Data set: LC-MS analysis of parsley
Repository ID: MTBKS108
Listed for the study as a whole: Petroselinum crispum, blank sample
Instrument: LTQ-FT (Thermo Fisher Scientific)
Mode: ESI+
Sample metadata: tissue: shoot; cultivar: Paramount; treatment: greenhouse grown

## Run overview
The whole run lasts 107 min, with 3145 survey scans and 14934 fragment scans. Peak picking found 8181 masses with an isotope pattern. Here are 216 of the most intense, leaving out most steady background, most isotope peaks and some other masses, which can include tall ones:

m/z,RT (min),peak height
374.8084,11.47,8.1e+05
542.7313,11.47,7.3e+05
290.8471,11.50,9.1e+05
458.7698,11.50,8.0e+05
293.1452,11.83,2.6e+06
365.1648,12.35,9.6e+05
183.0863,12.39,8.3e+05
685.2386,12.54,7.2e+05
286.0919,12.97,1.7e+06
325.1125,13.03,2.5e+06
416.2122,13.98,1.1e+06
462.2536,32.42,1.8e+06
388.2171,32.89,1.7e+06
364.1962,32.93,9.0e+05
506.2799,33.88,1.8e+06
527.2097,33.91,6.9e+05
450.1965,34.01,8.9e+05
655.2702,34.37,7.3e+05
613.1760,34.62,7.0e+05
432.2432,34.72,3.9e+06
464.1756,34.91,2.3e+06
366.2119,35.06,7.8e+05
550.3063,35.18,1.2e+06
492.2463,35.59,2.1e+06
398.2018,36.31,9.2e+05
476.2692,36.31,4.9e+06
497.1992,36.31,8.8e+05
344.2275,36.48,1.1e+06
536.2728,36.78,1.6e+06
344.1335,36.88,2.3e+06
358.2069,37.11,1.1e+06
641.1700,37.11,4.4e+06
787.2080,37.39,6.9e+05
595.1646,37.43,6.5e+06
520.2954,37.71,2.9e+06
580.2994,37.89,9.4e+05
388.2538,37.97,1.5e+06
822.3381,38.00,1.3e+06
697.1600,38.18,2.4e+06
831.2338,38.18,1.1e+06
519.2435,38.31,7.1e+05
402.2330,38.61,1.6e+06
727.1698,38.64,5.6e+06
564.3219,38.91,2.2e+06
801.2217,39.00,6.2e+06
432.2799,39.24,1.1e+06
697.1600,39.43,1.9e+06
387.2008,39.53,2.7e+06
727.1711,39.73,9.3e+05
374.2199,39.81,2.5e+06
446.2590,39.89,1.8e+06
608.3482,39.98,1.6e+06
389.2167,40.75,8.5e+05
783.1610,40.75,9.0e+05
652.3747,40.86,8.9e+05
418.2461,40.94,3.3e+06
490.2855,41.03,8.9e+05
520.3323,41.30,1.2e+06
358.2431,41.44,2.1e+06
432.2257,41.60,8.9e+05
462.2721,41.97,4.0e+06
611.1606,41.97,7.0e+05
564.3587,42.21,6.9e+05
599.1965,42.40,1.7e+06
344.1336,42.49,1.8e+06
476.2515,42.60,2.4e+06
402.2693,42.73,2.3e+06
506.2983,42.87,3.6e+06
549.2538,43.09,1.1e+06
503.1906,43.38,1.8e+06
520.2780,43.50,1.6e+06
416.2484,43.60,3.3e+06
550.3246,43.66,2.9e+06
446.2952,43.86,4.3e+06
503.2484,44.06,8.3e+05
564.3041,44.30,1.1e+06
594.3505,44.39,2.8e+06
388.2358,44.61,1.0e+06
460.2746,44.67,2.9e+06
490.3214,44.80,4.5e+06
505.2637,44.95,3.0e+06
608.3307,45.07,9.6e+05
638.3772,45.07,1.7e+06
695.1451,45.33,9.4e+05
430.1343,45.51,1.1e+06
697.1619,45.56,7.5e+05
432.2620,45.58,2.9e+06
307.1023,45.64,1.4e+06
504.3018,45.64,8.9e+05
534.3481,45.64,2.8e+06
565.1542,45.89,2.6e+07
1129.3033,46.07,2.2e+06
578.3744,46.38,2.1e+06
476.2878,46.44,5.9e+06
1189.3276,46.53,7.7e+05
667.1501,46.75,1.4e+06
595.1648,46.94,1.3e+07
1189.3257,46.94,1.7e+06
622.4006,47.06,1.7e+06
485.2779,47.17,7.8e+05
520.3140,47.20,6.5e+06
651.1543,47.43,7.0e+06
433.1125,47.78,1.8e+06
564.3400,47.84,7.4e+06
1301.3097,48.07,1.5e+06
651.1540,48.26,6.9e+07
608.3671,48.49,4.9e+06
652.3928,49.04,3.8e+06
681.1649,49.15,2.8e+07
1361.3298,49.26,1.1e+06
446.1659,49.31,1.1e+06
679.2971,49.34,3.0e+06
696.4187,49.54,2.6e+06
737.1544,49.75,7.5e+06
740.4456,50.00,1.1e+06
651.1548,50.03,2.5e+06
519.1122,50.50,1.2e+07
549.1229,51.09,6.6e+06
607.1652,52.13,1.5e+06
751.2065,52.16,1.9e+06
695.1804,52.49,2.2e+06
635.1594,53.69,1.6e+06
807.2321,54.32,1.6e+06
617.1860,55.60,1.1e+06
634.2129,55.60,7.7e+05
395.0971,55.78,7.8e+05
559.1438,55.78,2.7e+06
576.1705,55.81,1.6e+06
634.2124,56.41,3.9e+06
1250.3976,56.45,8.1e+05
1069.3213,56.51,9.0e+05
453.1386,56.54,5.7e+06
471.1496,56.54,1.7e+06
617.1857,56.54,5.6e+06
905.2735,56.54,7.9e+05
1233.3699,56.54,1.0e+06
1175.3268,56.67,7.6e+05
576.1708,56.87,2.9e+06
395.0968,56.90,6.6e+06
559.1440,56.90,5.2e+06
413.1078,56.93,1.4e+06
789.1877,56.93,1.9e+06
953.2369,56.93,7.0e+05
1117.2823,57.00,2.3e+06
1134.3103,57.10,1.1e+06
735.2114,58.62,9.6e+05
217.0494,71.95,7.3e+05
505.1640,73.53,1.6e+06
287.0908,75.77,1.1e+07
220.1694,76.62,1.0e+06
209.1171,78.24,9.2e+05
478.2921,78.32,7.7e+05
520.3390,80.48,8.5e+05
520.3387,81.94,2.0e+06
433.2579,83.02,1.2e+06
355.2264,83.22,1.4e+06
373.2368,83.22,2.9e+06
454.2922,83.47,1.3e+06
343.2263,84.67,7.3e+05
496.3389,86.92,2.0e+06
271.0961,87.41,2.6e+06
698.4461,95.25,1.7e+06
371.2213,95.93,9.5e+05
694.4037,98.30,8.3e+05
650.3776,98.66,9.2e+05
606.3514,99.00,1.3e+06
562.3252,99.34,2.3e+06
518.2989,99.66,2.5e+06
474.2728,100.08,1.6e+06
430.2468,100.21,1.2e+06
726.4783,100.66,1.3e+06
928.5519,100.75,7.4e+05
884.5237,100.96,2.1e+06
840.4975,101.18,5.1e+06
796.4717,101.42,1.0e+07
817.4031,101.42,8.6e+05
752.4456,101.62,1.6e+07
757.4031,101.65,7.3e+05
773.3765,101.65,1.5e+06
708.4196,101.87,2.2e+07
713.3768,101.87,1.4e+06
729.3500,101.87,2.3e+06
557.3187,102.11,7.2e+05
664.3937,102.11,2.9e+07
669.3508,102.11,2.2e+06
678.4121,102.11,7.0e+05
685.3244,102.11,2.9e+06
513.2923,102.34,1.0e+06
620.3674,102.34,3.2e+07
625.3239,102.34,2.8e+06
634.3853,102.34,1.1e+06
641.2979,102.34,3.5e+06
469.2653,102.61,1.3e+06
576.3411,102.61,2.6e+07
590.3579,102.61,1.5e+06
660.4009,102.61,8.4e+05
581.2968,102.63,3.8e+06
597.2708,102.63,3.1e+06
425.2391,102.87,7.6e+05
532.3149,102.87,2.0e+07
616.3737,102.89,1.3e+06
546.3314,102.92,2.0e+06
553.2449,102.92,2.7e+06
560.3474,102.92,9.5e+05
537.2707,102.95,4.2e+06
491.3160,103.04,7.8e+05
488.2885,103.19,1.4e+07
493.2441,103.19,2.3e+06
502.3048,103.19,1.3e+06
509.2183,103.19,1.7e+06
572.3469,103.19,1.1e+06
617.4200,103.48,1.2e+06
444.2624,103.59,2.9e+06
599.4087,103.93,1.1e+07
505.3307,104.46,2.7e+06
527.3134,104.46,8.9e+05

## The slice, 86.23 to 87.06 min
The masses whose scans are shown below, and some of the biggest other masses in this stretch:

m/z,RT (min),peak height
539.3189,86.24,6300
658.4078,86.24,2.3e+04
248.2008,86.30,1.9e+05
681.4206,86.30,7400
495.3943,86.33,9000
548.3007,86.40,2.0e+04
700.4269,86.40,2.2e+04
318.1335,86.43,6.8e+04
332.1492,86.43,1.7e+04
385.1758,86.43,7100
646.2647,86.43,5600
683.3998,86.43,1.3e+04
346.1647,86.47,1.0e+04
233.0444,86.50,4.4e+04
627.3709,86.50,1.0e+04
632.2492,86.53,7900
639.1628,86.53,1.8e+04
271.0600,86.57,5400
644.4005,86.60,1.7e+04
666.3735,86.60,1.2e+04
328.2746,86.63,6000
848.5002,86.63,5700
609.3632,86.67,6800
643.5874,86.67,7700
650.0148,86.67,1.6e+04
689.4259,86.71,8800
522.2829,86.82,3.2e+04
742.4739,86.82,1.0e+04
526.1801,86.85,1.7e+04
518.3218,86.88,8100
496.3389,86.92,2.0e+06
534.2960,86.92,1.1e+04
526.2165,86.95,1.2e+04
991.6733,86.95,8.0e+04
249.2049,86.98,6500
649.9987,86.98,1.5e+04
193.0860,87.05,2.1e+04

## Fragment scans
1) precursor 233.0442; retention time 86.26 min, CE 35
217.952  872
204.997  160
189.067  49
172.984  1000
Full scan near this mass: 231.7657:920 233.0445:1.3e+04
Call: Ion formula C12H9O5+; adduct and structure open. A better scan would help confirm this. Some main peaks are unassigned, so the spectrum may be mixed.

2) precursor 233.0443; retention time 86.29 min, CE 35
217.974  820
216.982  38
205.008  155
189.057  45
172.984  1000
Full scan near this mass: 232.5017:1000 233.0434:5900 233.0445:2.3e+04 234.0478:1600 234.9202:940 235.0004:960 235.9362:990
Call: Ion formula C12H9O5+; adduct and structure open. A better scan would help confirm this. Some main peaks are unassigned, so the spectrum may be mixed.

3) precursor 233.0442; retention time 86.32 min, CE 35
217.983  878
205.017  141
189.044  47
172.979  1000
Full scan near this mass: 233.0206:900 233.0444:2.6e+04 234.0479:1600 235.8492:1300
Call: Ion formula C12H9O5+; adduct and structure open. A better scan would help confirm this. Some main peaks are unassigned, so the spectrum may be mixed.

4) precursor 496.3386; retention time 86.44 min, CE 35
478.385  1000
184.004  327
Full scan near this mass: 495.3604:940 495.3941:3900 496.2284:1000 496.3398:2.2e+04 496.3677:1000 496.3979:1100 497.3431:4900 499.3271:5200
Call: Tentative composition C24H51NO7P+. A better scan would help confirm this. Some main peaks are unassigned, so the spectrum may be mixed.

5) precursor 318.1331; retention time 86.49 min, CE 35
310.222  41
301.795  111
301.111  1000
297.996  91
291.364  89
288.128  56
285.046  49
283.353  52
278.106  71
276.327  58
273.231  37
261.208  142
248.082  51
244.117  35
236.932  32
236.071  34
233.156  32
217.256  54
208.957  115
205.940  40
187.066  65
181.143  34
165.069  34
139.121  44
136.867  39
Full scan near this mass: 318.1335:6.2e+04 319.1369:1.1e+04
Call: Tentative composition C17H20NO5+. A better scan would help confirm this.

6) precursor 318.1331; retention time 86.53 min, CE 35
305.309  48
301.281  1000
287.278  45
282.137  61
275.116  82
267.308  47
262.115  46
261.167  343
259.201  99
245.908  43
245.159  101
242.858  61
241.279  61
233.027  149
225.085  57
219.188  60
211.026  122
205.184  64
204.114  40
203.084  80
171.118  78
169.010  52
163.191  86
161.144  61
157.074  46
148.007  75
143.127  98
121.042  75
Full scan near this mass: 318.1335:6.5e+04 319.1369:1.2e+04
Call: Tentative composition C17H20NO5+. A better scan would help confirm this. Some main peaks are unassigned, so the spectrum may be mixed.

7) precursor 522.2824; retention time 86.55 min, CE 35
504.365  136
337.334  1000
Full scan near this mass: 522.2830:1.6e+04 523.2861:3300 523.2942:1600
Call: Tentatively the lipid LPS 18:2 (C24H44NO9P, [M+H]+). A better scan would help confirm this. Confidence 0.66.

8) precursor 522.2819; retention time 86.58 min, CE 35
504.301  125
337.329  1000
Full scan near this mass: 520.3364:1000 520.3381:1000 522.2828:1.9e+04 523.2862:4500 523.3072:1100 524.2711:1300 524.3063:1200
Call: Tentative composition C24H45NO9P+. A better scan would help confirm this.

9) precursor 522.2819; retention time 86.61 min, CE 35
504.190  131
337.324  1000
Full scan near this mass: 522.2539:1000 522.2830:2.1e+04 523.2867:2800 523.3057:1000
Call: Tentative composition C24H45NO9P+. A better scan would help confirm this. Some main peaks are unassigned, so the spectrum may be mixed.

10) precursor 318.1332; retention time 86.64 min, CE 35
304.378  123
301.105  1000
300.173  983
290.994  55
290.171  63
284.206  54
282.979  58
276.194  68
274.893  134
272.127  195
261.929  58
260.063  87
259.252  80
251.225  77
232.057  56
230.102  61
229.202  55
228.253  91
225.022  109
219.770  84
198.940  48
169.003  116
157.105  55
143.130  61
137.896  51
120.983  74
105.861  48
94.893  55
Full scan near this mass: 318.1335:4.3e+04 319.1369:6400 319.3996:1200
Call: Tentative composition C17H20NO5+. Some main peaks are unassigned, so the spectrum may be mixed.

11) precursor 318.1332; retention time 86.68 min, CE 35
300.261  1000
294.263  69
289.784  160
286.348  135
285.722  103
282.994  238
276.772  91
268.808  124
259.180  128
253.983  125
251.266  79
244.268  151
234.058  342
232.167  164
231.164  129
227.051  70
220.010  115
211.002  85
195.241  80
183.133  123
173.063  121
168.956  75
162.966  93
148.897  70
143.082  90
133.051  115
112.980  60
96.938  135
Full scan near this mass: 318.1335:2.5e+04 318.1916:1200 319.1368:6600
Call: Tentative composition C17H20NO5+. A better scan would help confirm this. Some main peaks are unassigned, so the spectrum may be mixed.

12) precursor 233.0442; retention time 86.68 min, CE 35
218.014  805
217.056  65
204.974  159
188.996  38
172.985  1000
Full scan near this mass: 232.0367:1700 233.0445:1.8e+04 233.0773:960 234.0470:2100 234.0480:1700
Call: Ion formula C12H9O5+; adduct and structure open. A better scan would help confirm this. Some main peaks are unassigned, so the spectrum may be mixed.

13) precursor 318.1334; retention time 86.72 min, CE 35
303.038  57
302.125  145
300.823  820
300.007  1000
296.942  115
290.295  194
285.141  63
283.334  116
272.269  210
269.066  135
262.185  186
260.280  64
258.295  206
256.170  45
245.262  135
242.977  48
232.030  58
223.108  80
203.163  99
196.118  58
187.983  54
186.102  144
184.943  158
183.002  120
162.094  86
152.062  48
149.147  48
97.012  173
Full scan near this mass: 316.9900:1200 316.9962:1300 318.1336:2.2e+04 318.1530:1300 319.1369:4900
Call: Tentative composition C17H20NO5+. A better scan would help confirm this. Some main peaks are unassigned, so the spectrum may be mixed.

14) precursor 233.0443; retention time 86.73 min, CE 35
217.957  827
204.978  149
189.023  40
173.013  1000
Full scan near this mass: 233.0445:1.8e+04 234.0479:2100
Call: Ion formula C12H9O5+; adduct and structure open. A better scan would help confirm this. Some main peaks are unassigned, so the spectrum may be mixed.

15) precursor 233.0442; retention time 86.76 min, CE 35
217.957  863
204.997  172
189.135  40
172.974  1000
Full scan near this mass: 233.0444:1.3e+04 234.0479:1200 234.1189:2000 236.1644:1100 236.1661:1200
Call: Reads as inorganic or metal-containing ion. Confidence 0.65.

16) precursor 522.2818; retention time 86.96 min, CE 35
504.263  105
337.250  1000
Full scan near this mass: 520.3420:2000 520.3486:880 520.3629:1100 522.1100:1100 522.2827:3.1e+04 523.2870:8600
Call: Tentative composition C24H45NO9P+. Confidence 0.83. Class: Glycerophospholipids. A better scan would help confirm this.
Assigned peaks:
- m/z 337.250 C17H38O4P+

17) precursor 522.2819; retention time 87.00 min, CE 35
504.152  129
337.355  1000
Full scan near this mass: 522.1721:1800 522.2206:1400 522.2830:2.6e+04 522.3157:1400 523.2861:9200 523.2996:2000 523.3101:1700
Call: Tentative composition C24H45NO9P+. A better scan would help confirm this. Some main peaks are unassigned, so the spectrum may be mixed.

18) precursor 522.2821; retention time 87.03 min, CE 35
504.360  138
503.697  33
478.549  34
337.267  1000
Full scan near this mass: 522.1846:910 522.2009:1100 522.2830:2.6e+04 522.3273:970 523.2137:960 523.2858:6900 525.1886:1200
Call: Tentative composition C24H45NO9P+. A better scan would help confirm this.

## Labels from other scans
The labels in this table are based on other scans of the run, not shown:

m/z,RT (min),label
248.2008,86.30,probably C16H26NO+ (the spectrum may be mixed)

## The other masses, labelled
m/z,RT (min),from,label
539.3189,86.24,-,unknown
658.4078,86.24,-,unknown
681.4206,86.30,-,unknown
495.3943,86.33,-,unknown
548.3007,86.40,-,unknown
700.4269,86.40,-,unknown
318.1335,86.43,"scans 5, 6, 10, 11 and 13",tentatively C17H20NO5+
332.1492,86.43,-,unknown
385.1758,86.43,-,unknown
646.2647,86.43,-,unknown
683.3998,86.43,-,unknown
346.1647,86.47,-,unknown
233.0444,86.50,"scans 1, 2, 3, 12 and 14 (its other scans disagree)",probably C12H9O5+ (the spectrum may be mixed)
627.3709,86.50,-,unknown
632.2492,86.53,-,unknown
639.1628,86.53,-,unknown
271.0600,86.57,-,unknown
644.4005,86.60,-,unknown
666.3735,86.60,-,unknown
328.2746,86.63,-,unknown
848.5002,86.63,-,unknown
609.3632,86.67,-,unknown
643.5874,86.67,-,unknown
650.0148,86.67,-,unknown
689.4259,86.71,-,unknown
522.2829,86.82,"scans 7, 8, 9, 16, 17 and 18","tentatively LPS 18:2, C24H44NO9P [M+H]+"
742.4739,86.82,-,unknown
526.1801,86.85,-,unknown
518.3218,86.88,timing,probably [M+Na]+ of the molecule that gives 496.3389 (tentatively C24H50NO7P)
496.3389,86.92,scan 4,"tentatively C24H51NO7P+ (the spectrum may be mixed), which with 518.3218, 534.2960 and 991.6733 fits [M+H]+ of C24H50NO7P"
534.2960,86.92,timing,probably [M+K]+ of the molecule that gives 496.3389 (tentatively C24H50NO7P)
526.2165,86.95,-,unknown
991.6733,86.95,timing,probably [2M+H]+ of the molecule that gives 496.3389 (tentatively C24H50NO7P)
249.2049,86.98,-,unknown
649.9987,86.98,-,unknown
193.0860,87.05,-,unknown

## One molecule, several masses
- At 86.92 min, 4 masses probably come from one molecule, C24H50NO7P: 496.3389 [M+H]+, 518.3218 [M+Na]+, 534.2960 [M+K]+ and 991.6733 [2M+H]+.